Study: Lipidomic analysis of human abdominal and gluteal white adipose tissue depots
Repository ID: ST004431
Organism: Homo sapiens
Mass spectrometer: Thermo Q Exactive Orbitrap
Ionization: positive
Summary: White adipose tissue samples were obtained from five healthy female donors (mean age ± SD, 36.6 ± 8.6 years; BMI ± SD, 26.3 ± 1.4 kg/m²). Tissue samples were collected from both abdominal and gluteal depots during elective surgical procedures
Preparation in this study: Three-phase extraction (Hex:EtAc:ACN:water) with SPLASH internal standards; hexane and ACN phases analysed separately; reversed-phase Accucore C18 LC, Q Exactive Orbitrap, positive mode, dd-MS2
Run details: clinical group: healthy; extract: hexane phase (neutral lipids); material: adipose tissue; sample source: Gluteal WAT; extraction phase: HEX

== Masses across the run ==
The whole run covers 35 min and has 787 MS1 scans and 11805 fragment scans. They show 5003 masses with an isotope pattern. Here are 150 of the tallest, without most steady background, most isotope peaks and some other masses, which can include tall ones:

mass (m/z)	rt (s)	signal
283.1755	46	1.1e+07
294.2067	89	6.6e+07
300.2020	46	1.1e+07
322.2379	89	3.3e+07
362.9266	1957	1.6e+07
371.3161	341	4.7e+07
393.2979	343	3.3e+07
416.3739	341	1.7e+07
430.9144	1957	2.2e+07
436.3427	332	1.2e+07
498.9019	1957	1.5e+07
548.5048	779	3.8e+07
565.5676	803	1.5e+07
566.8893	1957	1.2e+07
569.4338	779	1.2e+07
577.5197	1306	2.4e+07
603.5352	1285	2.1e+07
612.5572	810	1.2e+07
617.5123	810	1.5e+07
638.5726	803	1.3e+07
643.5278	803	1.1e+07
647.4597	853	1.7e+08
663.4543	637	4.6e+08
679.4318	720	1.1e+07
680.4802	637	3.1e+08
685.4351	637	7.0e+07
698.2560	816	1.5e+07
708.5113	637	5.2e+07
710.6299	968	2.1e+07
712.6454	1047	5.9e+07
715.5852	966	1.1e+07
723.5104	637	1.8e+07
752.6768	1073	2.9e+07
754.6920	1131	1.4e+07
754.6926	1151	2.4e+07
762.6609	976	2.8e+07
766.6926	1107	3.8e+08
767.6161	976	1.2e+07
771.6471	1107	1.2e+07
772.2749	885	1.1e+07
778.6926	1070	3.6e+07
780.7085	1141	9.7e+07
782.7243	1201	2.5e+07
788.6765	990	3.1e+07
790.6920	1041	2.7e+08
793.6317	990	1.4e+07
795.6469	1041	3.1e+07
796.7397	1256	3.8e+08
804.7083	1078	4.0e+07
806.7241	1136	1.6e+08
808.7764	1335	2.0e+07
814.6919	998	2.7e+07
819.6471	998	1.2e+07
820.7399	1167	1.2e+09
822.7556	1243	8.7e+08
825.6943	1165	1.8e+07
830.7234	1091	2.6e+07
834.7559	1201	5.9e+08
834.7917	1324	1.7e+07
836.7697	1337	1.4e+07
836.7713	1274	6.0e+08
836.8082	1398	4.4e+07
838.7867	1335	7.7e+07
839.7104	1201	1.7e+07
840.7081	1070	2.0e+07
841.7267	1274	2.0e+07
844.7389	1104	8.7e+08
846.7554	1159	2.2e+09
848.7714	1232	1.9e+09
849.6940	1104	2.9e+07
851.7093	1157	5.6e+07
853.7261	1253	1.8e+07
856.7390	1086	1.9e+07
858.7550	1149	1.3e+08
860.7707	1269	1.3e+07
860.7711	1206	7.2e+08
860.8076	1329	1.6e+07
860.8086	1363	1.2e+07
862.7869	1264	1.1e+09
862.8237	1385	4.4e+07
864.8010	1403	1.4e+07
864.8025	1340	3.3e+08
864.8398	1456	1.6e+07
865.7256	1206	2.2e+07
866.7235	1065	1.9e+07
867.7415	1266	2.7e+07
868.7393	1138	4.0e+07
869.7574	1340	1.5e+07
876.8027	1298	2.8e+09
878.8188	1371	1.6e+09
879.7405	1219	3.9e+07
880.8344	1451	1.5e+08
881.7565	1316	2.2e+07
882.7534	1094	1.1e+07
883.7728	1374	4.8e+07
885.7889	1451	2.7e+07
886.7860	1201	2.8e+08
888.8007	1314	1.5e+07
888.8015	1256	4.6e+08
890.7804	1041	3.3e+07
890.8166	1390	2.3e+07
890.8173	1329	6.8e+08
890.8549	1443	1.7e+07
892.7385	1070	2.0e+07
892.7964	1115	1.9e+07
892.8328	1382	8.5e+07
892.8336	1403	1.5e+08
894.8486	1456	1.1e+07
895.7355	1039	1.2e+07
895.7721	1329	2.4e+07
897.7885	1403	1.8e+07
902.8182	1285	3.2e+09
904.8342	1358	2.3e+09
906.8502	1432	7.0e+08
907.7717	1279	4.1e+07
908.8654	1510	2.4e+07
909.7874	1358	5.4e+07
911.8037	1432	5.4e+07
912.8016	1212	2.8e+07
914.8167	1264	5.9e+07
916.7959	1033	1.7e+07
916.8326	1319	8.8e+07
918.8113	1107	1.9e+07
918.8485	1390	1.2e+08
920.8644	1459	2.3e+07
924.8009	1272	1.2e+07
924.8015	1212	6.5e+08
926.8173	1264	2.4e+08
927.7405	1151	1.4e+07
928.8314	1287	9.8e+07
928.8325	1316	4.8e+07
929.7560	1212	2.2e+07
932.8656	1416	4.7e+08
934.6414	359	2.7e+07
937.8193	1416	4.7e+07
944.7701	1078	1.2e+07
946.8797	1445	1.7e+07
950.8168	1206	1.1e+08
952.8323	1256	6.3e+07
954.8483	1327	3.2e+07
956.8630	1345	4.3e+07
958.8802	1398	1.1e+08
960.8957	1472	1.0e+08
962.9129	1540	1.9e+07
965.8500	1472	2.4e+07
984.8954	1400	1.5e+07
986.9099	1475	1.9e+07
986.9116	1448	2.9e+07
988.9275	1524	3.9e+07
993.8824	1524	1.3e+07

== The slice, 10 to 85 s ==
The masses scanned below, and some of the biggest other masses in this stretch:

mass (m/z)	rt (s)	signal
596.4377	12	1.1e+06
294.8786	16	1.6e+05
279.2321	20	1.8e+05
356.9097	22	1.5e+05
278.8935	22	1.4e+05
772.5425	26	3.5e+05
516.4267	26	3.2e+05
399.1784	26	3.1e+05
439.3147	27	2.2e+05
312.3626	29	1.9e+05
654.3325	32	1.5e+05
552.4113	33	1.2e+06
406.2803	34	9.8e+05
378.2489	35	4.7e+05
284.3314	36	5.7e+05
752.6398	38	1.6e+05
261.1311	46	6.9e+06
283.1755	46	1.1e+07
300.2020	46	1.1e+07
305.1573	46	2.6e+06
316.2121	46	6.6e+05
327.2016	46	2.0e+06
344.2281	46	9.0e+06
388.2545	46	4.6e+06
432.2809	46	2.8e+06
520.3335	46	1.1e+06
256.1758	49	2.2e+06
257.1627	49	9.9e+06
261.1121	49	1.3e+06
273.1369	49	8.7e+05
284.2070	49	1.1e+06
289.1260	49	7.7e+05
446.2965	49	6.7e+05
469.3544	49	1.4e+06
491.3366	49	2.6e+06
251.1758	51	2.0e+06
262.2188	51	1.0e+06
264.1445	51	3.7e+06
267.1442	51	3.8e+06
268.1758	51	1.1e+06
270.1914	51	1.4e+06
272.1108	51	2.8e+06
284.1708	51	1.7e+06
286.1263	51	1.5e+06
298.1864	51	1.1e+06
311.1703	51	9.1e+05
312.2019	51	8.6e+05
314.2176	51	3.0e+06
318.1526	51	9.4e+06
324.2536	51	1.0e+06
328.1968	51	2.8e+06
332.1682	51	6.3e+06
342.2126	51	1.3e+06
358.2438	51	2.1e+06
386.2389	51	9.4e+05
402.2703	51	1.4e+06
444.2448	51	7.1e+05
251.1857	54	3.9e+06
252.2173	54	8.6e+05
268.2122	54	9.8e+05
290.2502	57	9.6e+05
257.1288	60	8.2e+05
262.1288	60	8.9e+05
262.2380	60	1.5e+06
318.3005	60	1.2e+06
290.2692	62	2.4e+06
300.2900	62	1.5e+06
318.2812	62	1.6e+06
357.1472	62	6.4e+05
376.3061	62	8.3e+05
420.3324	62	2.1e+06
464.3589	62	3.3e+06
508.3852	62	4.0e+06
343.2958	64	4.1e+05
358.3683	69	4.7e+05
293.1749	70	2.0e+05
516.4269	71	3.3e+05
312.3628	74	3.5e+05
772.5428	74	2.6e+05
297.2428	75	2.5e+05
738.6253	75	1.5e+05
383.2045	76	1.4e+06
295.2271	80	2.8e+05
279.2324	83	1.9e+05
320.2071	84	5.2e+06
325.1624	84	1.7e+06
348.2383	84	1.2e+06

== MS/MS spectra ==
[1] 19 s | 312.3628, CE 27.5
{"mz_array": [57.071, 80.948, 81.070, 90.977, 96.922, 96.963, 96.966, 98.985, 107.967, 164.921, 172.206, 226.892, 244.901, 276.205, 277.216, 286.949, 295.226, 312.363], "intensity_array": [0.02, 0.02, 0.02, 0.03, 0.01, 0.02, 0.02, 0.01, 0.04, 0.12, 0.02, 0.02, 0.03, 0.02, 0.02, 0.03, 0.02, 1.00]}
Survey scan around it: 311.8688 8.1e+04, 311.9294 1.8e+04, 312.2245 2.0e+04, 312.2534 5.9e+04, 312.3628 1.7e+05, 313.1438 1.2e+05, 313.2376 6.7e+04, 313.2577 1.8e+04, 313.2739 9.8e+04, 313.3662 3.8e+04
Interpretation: By mass alone: 172.206 C11H26N+, 81.070 C6H9+, 57.071 C4H9+. No formula scored well. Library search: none. The spectrum may be mixed.

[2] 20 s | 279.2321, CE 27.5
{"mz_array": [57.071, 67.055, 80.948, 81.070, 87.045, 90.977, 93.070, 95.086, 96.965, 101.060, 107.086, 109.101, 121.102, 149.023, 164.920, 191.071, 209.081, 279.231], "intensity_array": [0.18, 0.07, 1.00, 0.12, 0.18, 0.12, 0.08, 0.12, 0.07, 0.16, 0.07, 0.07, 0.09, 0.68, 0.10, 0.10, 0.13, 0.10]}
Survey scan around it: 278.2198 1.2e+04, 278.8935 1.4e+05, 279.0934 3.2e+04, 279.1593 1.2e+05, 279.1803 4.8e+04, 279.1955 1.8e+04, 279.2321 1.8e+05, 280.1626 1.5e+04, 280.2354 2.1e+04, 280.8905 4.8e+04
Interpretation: Composition C18H31O2+; not identified further. This scan alone may not settle the call. Some main peaks are unassigned, so the spectrum may be mixed. The spectrum may be mixed.

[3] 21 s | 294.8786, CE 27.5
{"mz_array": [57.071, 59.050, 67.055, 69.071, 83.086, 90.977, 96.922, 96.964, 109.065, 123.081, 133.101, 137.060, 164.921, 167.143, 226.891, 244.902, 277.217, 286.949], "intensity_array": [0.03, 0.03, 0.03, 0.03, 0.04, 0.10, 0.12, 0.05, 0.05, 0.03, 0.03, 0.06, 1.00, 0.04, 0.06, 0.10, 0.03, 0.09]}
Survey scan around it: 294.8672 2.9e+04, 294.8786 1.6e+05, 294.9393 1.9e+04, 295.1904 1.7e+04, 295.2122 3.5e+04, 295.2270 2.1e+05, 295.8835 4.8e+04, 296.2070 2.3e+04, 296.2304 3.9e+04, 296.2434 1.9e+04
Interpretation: Likely inorganic or metal-containing ion. This scan alone may not settle the call. (p = 0.78) The spectrum may be mixed.

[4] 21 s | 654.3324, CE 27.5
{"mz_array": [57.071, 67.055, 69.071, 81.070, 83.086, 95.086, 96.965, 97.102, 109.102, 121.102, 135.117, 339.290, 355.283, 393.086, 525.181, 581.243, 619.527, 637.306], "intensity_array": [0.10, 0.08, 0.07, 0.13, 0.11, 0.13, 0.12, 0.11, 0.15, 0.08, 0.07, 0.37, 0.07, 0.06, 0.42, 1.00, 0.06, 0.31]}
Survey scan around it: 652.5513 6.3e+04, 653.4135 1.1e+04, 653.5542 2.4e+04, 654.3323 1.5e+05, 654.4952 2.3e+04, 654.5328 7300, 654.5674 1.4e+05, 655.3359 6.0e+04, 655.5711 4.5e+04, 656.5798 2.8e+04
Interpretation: Tentative composition C33H54NO8P2+. The call may need more than this one scan. (p = 0.69) The spectrum may be mixed.
Assigned peaks:
- 637.306 = C33H51O8P2+ loss of NH3
- 581.243 = C29H43O8P2+ loss of C4H11N
- 525.181 = C25H35O8P2+ loss of C8H19N
- 339.290 = C21H39O3+
- 109.102 = C8H13+
- 97.102 = C7H13+
- 95.086 = C7H11+
- 83.086 = C6H11+
- 81.070 = C6H9+
- 69.071 = C5H9+
- 67.055 = C5H7+
- 57.071 = C4H9+
Possible structures for C33H50O8P2 [M+NH4]+ (probability):
- CC(C)(C)c1ccc(OP2(=O)OCC3(CO2)COP(=O)(Oc2ccc(C(C)(C)C)cc2C(C)(C)C)OC3)c(C(C)(C)C)c1 0.34
- something else 0.66

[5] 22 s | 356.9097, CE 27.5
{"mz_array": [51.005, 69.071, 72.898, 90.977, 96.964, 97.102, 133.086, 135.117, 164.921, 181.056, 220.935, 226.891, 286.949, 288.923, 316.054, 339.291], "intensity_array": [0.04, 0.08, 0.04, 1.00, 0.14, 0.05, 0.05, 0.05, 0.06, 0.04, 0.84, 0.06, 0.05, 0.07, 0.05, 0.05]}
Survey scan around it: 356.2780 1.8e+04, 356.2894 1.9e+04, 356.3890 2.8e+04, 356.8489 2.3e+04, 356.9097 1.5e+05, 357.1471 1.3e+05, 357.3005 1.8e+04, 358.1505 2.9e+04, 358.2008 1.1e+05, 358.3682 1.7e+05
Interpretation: Likely inorganic or metal-containing ion. This scan alone may not settle the call. (p = 0.78) The spectrum may be mixed.

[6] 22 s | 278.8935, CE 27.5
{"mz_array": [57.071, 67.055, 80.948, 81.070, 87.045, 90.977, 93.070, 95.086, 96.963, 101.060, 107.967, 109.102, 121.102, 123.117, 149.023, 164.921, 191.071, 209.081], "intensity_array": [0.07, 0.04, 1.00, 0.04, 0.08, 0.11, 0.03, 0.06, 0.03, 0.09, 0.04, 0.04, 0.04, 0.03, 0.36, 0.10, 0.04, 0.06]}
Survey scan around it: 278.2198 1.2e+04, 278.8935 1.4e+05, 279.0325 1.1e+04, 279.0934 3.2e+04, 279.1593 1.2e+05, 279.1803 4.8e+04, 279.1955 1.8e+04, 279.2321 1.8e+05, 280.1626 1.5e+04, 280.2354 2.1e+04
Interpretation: No formula scored well. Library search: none. The spectrum may be mixed.

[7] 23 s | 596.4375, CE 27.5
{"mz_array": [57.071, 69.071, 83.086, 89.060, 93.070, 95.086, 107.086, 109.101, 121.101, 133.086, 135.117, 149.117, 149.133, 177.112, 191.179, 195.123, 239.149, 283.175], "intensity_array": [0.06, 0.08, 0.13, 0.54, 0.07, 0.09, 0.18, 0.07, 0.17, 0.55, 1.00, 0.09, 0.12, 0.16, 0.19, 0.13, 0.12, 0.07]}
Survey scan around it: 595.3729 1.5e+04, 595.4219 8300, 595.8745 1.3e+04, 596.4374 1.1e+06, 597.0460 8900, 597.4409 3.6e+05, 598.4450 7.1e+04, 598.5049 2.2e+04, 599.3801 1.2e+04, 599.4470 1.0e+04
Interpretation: Tentative composition C30H62NO10+. (p = 0.52).
Assigned peaks:
- 239.149 = C10H23O6+
- 195.123 = C8H19O5+
- 191.179 = C14H23+
- 177.112 = C8H17O4+
- 133.086 = C6H13O3+
- 109.101 = C8H13+
- 107.086 = C8H11+
- 95.086 = C7H11+
- 93.070 = C7H9+
- 89.060 = C4H9O2+
- 83.086 = C6H11+
- 69.071 = C5H9+
- 57.071 = C4H9+

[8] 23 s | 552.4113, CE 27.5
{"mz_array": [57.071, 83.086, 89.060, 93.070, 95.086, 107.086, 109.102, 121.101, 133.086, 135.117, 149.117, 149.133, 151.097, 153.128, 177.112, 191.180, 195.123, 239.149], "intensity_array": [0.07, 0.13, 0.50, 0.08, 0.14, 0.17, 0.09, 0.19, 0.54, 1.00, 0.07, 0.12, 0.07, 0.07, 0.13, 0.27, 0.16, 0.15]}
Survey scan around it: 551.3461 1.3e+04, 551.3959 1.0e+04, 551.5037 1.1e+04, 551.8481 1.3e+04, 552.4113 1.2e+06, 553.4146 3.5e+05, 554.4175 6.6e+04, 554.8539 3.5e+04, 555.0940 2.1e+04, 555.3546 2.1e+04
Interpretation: Tentative composition C28H58NO9+. (p = 0.64).
Assigned peaks:
- 239.149 = C10H23O6+
- 195.123 = C8H19O5+
- 191.180 = C14H23+
- 177.112 = C8H17O4+
- 153.128 = C10H17O+
- 151.097 = C6H15O4+
- 133.086 = C6H13O3+
- 109.102 = C8H13+
- 107.086 = C8H11+
- 95.086 = C7H11+
- 93.070 = C7H9+
- 89.060 = C4H9O2+
- 83.086 = C6H11+
- 57.071 = C4H9+

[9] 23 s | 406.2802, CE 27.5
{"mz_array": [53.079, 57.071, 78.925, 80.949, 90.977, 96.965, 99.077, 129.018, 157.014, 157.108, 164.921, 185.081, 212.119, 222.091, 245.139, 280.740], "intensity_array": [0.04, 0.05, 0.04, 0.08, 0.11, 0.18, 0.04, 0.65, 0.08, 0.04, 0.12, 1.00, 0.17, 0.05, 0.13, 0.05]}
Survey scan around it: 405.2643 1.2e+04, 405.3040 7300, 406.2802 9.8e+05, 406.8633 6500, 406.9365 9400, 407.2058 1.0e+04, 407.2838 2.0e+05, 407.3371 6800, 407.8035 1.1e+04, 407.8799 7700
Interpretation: Tentatively CCCCCCOC(=O)C(O)(CC(=O)OCCCC)CC(=O)OCCCC or a related isomer (C20H36O7, [M+NH4]+). (p = 0.52).
Assigned peaks:
- 245.139 = C12H21O5+ loss of C8H19NO2
- 185.081 = C9H13O4+
- 157.014 = C6H5O5+
- 129.018 = C5H5O4+
- 57.071 = C4H9+
Possible structures for C20H36O7 [M+NH4]+ (probability):
- CCCCCCOC(=O)C(O)(CC(=O)OCCCC)CC(=O)OCCCC 0.41
- CCCCCCOC(=O)CC(O)(CC(=O)OCCCC)C(=O)OCCCC (in silico) 0.07
- something else 0.52

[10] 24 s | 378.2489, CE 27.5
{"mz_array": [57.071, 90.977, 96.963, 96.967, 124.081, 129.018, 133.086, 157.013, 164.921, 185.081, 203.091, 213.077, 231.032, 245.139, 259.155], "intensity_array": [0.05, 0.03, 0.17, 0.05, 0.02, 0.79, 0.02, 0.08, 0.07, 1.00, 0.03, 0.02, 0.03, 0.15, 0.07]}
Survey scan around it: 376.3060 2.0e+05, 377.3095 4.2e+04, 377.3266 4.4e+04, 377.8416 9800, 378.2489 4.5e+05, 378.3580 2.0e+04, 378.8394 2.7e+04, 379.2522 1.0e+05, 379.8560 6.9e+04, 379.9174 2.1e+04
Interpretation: Likely Tributyl citrate, CCCCOC(=O)CC(O)(CC(=O)OCCCC)C(=O)OCCCC (C18H32O7, [M+NH4]+). (p = 0.72).
Assigned peaks:
- 259.155 = C13H23O5+ loss of C5H13NO2
- 245.139 = C12H21O5+ from *C(O)(CC(=O)OCCCC)C(=O)OCCCC
- 185.081 = C9H13O4+
- 157.013 = C6H5O5+
- 129.018 = C5H5O4+
- 57.071 = C4H9+ from *CCCC
Possible structures for C18H32O7 [M+NH4]+ (probability):
- Tributyl citrate, CCCCOC(=O)CC(O)(CC(=O)OCCCC)C(=O)OCCCC 0.72
- tris(2-methylpropyl) 2-hydroxypropane-1,2,3-tricarboxylate, CC(C)COC(=O)CC(O)(CC(=O)OCC(C)C)C(=O)OCC(C)C 0.05
- dibutyl 2-(1-butylperoxyethenyl)-2-hydroxybutanedioate, C=C(OOCCCC)C(O)(CC(=O)OCCCC)C(=O)OCCCC 0.03
- something else 0.20

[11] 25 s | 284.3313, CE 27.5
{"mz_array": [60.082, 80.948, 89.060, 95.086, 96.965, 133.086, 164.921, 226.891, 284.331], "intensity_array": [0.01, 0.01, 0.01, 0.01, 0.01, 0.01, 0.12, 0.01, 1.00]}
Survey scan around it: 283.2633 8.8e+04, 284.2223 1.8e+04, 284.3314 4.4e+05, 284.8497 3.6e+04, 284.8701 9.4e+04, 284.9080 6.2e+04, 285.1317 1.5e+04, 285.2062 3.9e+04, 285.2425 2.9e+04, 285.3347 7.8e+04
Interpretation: Tentative composition C19H42N+. The call may need more than this one scan.

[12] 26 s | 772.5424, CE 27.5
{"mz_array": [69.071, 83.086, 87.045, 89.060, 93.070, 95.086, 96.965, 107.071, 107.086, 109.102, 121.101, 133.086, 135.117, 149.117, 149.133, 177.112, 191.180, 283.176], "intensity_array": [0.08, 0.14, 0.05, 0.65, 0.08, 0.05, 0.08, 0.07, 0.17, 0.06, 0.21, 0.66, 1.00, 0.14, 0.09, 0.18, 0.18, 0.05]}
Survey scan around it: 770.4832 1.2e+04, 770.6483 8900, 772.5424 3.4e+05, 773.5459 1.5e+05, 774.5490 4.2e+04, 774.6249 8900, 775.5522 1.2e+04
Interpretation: Tentative composition C38H78NO14+. The call may need more than this one scan. (p = 0.80).
Assigned peaks:
- 283.176 = C12H27O7+
- 191.180 = C14H23+
- 177.112 = C8H17O4+
- 133.086 = C6H13O3+
- 109.102 = C8H13+
- 107.086 = C8H11+
- 107.071 = C4H11O3+
- 95.086 = C7H11+
- 93.070 = C7H9+
- 89.060 = C4H9O2+
- 87.045 = C4H7O2+
- 83.086 = C6H11+
- 69.071 = C5H9+

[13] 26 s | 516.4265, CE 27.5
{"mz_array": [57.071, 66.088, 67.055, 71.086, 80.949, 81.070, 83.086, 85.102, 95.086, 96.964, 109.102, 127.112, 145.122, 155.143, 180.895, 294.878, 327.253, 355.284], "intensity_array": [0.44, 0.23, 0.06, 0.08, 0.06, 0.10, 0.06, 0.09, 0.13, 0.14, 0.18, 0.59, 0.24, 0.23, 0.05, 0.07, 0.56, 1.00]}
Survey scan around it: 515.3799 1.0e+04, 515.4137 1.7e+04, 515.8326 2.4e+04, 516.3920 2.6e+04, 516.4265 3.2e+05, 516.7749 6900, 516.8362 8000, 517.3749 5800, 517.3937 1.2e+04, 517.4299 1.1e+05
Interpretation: Composition C29H58NO6+; not identified further. (p = 1.00). Class: Glycerolipids.
Assigned peaks:
- 327.253 = C19H35O4+ loss of C10H23NO2
- 155.143 = C10H19O+
- 145.122 = C8H17O2+
- 127.112 = C8H15O+
- 109.102 = C8H13+
- 95.086 = C7H11+
- 85.102 = C6H13+
- 83.086 = C6H11+
- 81.070 = C6H9+
- 71.086 = C5H11+
- 67.055 = C5H7+
- 57.071 = C4H9+

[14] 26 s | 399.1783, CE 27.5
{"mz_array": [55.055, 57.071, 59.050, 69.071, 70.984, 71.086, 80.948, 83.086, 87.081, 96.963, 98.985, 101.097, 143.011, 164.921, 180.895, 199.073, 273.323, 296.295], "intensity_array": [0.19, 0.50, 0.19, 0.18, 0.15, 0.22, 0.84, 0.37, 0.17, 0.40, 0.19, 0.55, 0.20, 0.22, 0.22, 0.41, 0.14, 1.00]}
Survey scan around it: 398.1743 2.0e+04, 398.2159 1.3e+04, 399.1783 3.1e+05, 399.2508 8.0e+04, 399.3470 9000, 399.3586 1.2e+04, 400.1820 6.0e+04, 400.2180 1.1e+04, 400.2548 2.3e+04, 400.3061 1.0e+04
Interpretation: Composition C18H32KO7+; not identified further. This ion alone may not settle the call.

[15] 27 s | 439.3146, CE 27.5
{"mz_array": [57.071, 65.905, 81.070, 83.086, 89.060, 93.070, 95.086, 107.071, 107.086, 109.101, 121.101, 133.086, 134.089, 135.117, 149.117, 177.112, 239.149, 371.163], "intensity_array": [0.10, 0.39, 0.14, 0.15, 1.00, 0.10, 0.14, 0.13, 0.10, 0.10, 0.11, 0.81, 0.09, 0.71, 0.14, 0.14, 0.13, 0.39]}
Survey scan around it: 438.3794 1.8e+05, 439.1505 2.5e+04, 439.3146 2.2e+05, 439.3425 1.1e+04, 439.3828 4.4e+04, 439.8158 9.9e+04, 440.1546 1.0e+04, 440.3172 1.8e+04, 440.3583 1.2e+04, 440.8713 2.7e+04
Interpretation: By mass alone: 133.086 C6H13O3+, 109.101 C8H13+, 107.086 C8H11+, 107.071 C4H11O3+, 95.086 C7H11+, 93.070 C7H9+, 89.060 C4H9O2+, 83.086 C6H11+, 81.070 C6H9+, 57.071 C4H9+. No formula scored well. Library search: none.

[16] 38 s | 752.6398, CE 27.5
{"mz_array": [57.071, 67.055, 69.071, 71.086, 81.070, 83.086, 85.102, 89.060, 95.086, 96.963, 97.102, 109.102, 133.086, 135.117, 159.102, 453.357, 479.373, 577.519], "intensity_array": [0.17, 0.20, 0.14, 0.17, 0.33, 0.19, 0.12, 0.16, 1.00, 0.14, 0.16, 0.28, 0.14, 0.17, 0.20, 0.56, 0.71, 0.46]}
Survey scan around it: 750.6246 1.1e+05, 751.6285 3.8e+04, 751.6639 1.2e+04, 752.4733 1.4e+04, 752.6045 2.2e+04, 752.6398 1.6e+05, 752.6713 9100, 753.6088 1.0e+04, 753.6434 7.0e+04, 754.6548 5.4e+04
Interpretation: Tentative composition C45H86NO7+.
Assigned peaks:
- 577.519 = C37H69O4+ loss of C8H17NO3
- 159.102 = C8H15O3+
- 109.102 = C8H13+
- 97.102 = C7H13+
- 95.086 = C7H11+
- 85.102 = C6H13+
- 83.086 = C6H11+
- 81.070 = C6H9+
- 71.086 = C5H11+
- 69.071 = C5H9+
- 67.055 = C5H7+
- 57.071 = C4H9+

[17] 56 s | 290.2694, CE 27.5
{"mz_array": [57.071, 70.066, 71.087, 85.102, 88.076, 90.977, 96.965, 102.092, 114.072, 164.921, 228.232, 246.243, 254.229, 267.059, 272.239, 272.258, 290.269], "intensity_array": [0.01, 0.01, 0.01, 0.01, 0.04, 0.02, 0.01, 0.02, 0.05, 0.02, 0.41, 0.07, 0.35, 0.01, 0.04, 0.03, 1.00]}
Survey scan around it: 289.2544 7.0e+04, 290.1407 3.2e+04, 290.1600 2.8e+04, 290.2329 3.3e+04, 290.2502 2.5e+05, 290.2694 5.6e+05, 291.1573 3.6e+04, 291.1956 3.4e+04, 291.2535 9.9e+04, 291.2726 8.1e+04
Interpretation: Composition C16H36NO3+; not identified further. (p = 0.95).
Assigned peaks:
- 290.269 = C16H36NO3+ precursor
- 246.243 = C14H32NO2+ loss of C2H4O
- 228.232 = C14H30NO+ loss of C2H6O2
- 102.092 = C5H12NO+ loss of C11H24O2
- 88.076 = C4H10NO+
Possible structures for C16H35NO3 [M+H]+ (probability):
- 2-[decyl-[2-(2-hydroxyethoxy)ethyl]amino]ethanol, CCCCCCCCCCN(CCO)CCOCCO 0.18
- something else 0.82

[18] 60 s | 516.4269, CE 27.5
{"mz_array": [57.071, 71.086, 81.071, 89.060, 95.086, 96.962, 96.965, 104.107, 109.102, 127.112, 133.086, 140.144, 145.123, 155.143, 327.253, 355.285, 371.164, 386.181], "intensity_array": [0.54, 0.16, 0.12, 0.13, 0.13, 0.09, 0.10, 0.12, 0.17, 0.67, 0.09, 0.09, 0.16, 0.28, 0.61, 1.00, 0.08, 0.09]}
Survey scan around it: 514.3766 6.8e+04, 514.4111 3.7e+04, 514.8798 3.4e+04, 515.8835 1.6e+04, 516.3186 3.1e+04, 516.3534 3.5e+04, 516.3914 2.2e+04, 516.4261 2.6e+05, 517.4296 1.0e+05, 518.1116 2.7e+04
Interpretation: Ion C29H58NO6+, likely [M+NH4]+ of C29H54O6; structure open. (p = 0.96). Class: Glycerolipids.
Assigned peaks:
- 355.285 = C21H39O4+ loss of C8H19NO2
- 327.253 = C19H35O4+ loss of C10H23NO2
- 155.143 = C10H19O+
- 145.123 = C8H17O2+
- 127.112 = C8H15O+
- 109.102 = C8H13+
- 95.086 = C7H11+
- 81.071 = C6H9+
- 71.086 = C5H11+
- 57.071 = C4H9+

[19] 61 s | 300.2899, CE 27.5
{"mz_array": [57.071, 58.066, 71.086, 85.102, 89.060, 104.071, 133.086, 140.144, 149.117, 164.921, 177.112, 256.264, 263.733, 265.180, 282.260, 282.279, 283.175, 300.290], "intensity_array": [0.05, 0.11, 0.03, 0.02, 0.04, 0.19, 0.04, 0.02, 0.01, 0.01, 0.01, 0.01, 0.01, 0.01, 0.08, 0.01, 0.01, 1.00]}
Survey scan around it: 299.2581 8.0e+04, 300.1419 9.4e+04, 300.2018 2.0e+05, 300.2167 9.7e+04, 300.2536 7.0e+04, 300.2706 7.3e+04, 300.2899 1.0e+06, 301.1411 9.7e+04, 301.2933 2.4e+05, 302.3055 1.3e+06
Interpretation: Composition C18H38NO2+; not identified further. (p = 1.00).
Assigned peaks:
- 300.290 = C18H38NO2+ precursor
- 140.144 = C9H18N+ loss of C9H20O2
- 104.071 = C4H10NO2+ loss of C14H28
- 85.102 = C6H13+
- 71.086 = C5H11+
- 58.066 = C3H8N+
- 57.071 = C4H9+

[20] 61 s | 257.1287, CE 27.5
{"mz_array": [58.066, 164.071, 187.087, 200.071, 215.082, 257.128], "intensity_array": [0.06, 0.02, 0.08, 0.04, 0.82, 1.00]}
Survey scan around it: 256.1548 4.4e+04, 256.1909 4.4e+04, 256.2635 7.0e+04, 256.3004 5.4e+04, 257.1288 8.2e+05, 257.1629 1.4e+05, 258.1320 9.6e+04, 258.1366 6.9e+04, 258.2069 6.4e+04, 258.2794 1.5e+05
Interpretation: Composition C15H17N2O2+; not identified further. (p = 0.98).
Assigned peaks:
- 257.128 = C15H17N2O2+ precursor
- 215.082 = C12H11N2O2+ loss of C3H6
- 200.071 = C12H10NO2+ loss of C3H7N
- 187.087 = C11H11N2O+ loss of C4H6O
- 58.066 = C3H8N+ loss of C12H9NO2

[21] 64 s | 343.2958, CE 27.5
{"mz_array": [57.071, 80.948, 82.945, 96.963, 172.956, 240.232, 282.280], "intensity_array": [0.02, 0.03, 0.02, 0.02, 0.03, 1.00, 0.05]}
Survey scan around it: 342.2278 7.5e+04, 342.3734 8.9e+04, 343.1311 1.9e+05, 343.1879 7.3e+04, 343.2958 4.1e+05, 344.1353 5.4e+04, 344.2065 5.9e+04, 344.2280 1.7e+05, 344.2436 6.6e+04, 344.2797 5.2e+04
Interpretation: Composition C19H39N2O3+; not identified further. (p = 0.99). Class: Carboxylic acids and derivatives.
Assigned peaks:
- 282.280 = C18H36NO+ loss of CH3NO2
- 240.232 = C15H30NO+ loss of C4H9NO2

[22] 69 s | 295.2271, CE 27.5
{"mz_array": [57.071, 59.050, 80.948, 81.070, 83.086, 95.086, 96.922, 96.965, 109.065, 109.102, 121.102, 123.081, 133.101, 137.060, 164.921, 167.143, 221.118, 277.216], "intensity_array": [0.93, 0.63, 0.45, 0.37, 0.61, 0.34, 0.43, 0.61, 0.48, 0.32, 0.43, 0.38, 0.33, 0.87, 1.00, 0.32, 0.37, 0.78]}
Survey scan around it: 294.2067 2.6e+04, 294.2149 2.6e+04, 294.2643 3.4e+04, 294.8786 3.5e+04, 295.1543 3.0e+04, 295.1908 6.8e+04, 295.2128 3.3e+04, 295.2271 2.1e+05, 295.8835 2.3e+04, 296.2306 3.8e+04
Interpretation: Ion C18H31O3+, likely [M+H]+ of C18H30O3; structure open. (p = 0.74).
Assigned peaks:
- 167.143 = C11H19O+ loss of C7H12O2
- 137.060 = C8H9O2+ loss of C10H22O
- 133.101 = C10H13+ loss of C8H18O3
- 123.081 = C8H11O+ loss of C10H20O2
- 109.102 = C8H13+ loss of C10H18O3
- 109.065 = C7H9O+ loss of C11H22O2
- 95.086 = C7H11+
- 83.086 = C6H11+
- 81.070 = C6H9+
- 59.050 = C3H7O+
- 57.071 = C4H9+

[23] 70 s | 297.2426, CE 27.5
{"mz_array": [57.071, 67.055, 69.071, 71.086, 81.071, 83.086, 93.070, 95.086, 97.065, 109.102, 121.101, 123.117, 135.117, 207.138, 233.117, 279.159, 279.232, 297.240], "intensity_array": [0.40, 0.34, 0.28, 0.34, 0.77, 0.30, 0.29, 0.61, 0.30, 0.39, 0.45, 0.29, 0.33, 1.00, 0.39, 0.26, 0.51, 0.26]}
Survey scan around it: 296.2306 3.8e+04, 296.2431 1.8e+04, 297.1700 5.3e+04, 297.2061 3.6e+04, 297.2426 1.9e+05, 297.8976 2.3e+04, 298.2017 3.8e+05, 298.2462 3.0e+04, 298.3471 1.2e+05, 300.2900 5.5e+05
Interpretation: Composition C18H33O3+; not identified further. (p = 1.00).
Assigned peaks:
- 279.232 = C18H31O2+ loss of H2O
- 109.102 = C8H13+ loss of C10H20O3
- 97.065 = C6H9O+
- 95.086 = C7H11+
- 93.070 = C7H9+
- 83.086 = C6H11+
- 81.071 = C6H9+
- 71.086 = C5H11+
- 69.071 = C5H9+
- 67.055 = C5H7+
- 57.071 = C4H9+

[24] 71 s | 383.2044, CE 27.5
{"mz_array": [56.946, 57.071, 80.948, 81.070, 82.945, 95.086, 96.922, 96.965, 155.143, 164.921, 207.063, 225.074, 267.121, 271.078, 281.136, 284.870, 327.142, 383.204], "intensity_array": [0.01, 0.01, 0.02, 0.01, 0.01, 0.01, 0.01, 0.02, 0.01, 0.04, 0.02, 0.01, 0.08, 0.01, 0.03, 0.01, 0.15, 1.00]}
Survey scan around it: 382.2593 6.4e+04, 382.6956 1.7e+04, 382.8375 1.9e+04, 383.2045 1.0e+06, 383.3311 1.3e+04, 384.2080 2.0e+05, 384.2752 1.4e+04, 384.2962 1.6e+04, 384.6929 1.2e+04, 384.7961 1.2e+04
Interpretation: Likely Tributyl citrate, CCCCOC(=O)CC(O)(CC(=O)OCCCC)C(=O)OCCCC (C18H32O7, [M+Na]+). (p = 0.86). Class: Carboxylic acids and derivatives.
Assigned peaks:
- 383.204 = C18H32NaO7+ precursor
- 327.142 = C14H24NaO7+ loss of C4H8
- 281.136 = C13H22NaO5+ loss of C5H10O2
- 267.121 = C12H20NaO5+ loss of C6H12O2
- 225.074 = C9H14NaO5+ loss of C9H18O2
- 207.063 = C9H12NaO4+ loss of C9H20O3
- 155.143 = C10H19O+
- 81.070 = C6H9+
Possible structures for C18H32O7 [M+Na]+ (probability):
- Tributyl citrate, CCCCOC(=O)CC(O)(CC(=O)OCCCC)C(=O)OCCCC 0.86
- tris(2-methylpropyl) 2-hydroxypropane-1,2,3-tricarboxylate, CC(C)COC(=O)CC(O)(CC(=O)OCC(C)C)C(=O)OCC(C)C 0.06
- something else 0.08

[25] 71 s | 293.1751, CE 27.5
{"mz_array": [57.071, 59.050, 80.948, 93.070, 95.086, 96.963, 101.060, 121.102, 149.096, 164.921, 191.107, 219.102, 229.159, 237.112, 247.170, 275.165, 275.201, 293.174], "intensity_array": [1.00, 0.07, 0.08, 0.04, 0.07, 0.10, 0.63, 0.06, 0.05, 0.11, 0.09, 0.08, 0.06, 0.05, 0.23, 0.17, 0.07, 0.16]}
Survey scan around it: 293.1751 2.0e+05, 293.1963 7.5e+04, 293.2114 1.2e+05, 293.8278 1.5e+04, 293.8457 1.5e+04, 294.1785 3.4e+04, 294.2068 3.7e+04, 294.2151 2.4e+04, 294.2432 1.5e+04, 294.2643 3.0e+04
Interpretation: Ion C17H25O4+, likely [M+H]+ of C17H24O4; structure open. (p = 0.82) The spectrum may be mixed.
Assigned peaks:
- 293.174 = C17H25O4+ precursor
- 275.165 = C17H23O3+ loss of H2O
- 247.170 = C16H23O2+ loss of CH2O2
- 237.112 = C13H17O4+ loss of C4H8
- 229.159 = C16H21O+ loss of CH2O2 + H2O
- 219.102 = C13H15O3+ loss of C4H10O
- 191.107 = C12H15O2+ loss of C5H10O2
- 149.096 = C10H13O+ loss of C7H12O3
- 101.060 = C5H9O2+ loss of C12H16O2
- 95.086 = C7H11+ loss of C10H14O4
- 93.070 = C7H9+
- 59.050 = C3H7O+
- 57.071 = C4H9+

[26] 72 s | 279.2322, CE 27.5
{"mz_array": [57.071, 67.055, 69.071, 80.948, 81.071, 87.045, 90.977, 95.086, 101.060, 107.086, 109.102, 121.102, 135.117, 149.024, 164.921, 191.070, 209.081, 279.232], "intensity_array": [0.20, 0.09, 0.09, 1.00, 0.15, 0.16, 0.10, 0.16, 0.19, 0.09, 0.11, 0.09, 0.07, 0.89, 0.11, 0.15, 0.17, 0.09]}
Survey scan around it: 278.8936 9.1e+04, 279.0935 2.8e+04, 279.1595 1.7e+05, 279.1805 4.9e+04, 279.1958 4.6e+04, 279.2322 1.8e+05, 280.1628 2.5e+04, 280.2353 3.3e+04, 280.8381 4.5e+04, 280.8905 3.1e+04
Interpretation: Composition C18H31O2+; not identified further. This scan alone may not settle the call. Some main peaks are unassigned, so the spectrum may be mixed. The spectrum may be mixed.

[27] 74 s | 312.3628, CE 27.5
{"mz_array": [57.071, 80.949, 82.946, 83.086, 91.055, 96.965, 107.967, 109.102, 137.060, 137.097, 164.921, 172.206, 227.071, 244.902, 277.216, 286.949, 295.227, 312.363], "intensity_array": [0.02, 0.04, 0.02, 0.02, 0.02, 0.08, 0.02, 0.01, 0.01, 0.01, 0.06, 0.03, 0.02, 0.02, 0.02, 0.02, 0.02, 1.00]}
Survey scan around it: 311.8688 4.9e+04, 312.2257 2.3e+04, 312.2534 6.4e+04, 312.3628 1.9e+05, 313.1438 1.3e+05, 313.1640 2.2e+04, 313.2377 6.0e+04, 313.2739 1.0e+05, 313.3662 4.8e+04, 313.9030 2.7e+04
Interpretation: Tentative composition C21H46N+. This scan alone may not settle the call. The spectrum may be mixed.

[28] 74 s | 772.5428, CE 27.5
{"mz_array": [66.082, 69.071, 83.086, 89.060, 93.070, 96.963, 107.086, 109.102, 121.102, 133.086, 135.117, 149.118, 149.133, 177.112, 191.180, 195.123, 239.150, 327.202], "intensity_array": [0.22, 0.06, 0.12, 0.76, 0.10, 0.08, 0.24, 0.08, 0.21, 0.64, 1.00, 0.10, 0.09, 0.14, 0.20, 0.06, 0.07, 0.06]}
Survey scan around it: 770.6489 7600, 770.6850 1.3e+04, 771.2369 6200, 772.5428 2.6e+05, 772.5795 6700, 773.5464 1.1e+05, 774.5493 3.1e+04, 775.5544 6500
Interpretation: Tentative composition C38H78NO14+. The call may need more than this one scan. (p = 0.80).
Assigned peaks:
- 327.202 = C14H31O8+
- 239.150 = C10H23O6+
- 195.123 = C8H19O5+
- 191.180 = C14H23+
- 177.112 = C8H17O4+
- 133.086 = C6H13O3+
- 109.102 = C8H13+
- 107.086 = C8H11+
- 93.070 = C7H9+
- 89.060 = C4H9O2+
- 83.086 = C6H11+
- 69.071 = C5H9+

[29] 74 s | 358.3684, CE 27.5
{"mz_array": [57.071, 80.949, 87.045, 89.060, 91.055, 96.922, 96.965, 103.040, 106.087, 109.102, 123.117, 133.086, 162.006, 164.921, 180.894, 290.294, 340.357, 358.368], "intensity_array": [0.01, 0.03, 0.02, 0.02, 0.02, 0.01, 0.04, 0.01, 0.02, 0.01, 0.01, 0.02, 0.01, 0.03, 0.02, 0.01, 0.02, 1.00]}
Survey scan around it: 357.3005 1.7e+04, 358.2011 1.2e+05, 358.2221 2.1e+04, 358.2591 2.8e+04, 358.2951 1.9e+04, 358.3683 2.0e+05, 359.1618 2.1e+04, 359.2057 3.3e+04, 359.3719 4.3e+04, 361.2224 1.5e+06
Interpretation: Tentative composition C22H48NO2+. The spectrum may be mixed.

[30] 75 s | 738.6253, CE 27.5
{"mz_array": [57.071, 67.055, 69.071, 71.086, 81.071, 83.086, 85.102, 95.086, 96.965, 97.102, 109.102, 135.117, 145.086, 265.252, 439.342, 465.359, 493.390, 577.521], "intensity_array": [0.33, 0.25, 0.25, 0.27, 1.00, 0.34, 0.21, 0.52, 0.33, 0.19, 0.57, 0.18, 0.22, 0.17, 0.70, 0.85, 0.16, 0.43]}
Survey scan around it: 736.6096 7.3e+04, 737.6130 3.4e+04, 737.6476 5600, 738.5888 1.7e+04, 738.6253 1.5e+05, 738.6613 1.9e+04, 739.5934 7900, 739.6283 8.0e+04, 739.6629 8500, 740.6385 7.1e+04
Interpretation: Tentative composition C44H84NO7+.
Assigned peaks:
- 577.521 = C37H69O4+ loss of C7H15NO3
- 493.390 = C30H53O5+
- 465.359 = C28H49O5+
- 439.342 = C26H47O5+
- 145.086 = C7H13O3+
- 109.102 = C8H13+
- 97.102 = C7H13+
- 95.086 = C7H11+
- 85.102 = C6H13+
- 83.086 = C6H11+
- 81.071 = C6H9+
- 71.086 = C5H11+
- 69.071 = C5H9+
- 67.055 = C5H7+
- 57.071 = C4H9+

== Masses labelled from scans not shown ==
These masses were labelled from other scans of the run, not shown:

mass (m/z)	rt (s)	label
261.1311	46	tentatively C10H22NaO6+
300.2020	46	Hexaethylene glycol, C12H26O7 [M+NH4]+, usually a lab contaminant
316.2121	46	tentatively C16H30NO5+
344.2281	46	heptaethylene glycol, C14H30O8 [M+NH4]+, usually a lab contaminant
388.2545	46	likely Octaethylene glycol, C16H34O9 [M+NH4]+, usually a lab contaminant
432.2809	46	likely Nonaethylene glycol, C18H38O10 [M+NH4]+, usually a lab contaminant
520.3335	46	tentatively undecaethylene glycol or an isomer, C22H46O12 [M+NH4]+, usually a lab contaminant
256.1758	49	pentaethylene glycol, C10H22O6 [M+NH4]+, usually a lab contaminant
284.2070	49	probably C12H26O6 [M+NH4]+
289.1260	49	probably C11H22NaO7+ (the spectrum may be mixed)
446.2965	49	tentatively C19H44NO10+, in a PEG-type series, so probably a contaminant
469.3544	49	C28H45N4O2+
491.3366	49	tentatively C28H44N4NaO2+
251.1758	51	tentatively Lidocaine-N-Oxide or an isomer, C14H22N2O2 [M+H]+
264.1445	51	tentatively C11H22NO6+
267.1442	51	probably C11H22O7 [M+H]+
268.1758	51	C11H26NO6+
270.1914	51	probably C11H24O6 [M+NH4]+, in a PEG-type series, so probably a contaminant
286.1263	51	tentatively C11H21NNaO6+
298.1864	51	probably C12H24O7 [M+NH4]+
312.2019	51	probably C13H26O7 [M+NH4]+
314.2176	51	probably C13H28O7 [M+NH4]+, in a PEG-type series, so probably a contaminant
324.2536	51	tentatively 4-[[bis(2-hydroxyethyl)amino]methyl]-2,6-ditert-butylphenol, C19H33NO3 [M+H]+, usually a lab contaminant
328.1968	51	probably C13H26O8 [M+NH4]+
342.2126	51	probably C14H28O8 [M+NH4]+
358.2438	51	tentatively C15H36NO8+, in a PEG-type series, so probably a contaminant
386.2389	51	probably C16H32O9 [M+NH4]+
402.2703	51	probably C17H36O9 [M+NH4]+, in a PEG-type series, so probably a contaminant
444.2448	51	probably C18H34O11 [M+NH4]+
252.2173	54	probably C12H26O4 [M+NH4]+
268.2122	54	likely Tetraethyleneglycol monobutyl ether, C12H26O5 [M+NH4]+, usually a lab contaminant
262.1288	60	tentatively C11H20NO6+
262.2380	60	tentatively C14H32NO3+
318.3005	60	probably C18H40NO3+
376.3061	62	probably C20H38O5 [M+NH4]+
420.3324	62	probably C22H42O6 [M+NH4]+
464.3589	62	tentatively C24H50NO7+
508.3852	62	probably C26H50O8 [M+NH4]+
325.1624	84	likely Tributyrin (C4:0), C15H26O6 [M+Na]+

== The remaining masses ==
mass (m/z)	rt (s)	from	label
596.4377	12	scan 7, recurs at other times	tentatively C30H62NO10+ (perhaps background, or a peak's tail)
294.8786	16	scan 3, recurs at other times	probably an inorganic or metal-containing ion (perhaps background, or a peak's tail)
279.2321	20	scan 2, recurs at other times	probably C18H31O2+ (the spectrum may be mixed) (perhaps background, or a peak's tail)
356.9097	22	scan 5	probably an inorganic or metal-containing ion
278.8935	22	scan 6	unlabelled
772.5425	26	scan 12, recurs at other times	tentatively C38H78NO14+ (perhaps background, or a peak's tail)
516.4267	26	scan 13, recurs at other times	C29H58NO6+ (perhaps background, or a peak's tail)
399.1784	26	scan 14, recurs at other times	probably C18H32KO7+ (perhaps background, or a peak's tail)
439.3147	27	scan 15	unlabelled
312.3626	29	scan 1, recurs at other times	unlabelled (perhaps background, or a peak's tail)
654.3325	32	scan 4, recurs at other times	tentatively C33H54NO8P2+ (the spectrum may be mixed) (perhaps background, or a peak's tail)
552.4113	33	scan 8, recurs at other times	tentatively C28H58NO9+ (perhaps background, or a peak's tail)
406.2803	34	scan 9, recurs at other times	tentatively CCCCCCOC(=O)C(O)(CC(=O)OCCCC)CC(=O)OCCCC or an isomer, C20H36O7 [M+NH4]+, usually a lab contaminant (perhaps background, or a peak's tail)
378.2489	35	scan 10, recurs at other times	likely Tributyl citrate, C18H32O7 [M+NH4]+, usually a lab contaminant (perhaps background, or a peak's tail)
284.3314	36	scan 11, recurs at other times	tentatively C19H42N+ (perhaps background, or a peak's tail)
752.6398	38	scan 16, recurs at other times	tentatively C45H86NO7+ (perhaps background, or a peak's tail)
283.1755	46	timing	probably [M+H]+ of the molecule that gives 300.2020 (Hexaethylene glycol), usually a lab contaminant
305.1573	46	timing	probably [M+Na]+ of the molecule that gives 300.2020 (Hexaethylene glycol), usually a lab contaminant
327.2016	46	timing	probably [M+H]+ of the molecule that gives 344.2281 (heptaethylene glycol), usually a lab contaminant
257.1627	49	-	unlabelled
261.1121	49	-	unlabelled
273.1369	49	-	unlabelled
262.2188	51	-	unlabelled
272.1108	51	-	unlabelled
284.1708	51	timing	probably [M+NH4]+ of the molecule that gives 267.1442 (C11H22O7)
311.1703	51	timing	probably [M+H]+ of the molecule that gives 328.1968 (C13H26O8)
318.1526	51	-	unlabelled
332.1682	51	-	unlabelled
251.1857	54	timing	probably [M+H]+ of the molecule that gives 268.2122 (likely Tetraethyleneglycol monobutyl ether), usually a lab contaminant
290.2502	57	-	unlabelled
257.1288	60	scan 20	C15H17N2O2+
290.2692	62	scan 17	C16H36NO3+
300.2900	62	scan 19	C18H38NO2+
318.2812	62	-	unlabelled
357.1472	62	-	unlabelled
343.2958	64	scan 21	C19H39N2O3+
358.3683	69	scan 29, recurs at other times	tentatively C22H48NO2+ (the spectrum may be mixed) (perhaps background, or a peak's tail)
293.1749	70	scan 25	probably C17H24O4 [M+H]+ (the spectrum may be mixed)
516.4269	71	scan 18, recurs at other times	probably C29H54O6 [M+NH4]+ (perhaps background, or a peak's tail)
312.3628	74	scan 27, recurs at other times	tentatively C21H46N+ (the spectrum may be mixed) (perhaps background, or a peak's tail)
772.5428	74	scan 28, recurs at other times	tentatively C38H78NO14+ (perhaps background, or a peak's tail)
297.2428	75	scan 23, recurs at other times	C18H33O3+ (perhaps background, or a peak's tail)
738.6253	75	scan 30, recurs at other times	tentatively C44H84NO7+ (perhaps background, or a peak's tail)
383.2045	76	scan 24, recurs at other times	likely Tributyl citrate, C18H32O7 [M+Na]+, usually a lab contaminant (perhaps background, or a peak's tail)
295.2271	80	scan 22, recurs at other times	probably C18H30O3 [M+H]+ (perhaps background, or a peak's tail)
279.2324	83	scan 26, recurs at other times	probably C18H31O2+ (the spectrum may be mixed) (perhaps background, or a peak's tail)
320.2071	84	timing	probably [M+NH4]+ of the molecule that gives 325.1624 (likely Tributyrin (C4:0))
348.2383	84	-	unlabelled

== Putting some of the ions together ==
- At 46 s, 3 masses probably come from one molecule, Hexaethylene glycol (C12H26O7), usually a lab contaminant: 300.2020 [M+NH4]+, 283.1755 [M+H]+ and 305.1573 [M+Na]+.
- At 46 s, 2 masses probably come from one molecule, heptaethylene glycol (C14H30O8), usually a lab contaminant: 344.2281 [M+NH4]+ and 327.2016 [M+H]+.
- At 51 s, 2 masses probably come from one molecule, C11H22O7: 267.1442 [M+H]+ and 284.1708 [M+NH4]+.
- At 51 s, 2 masses probably come from one molecule, C13H26O8: 328.1968 [M+NH4]+ and 311.1703 [M+H]+.
- At 54 s, 2 masses probably come from one molecule, likely Tetraethyleneglycol monobutyl ether (C12H26O5), usually a lab contaminant: 268.2122 [M+NH4]+ and 251.1857 [M+H]+.
- At 84 s, 2 masses probably come from one molecule, likely Tributyrin (C4:0) (C15H26O6): 325.1624 [M+Na]+ and 320.2071 [M+NH4]+.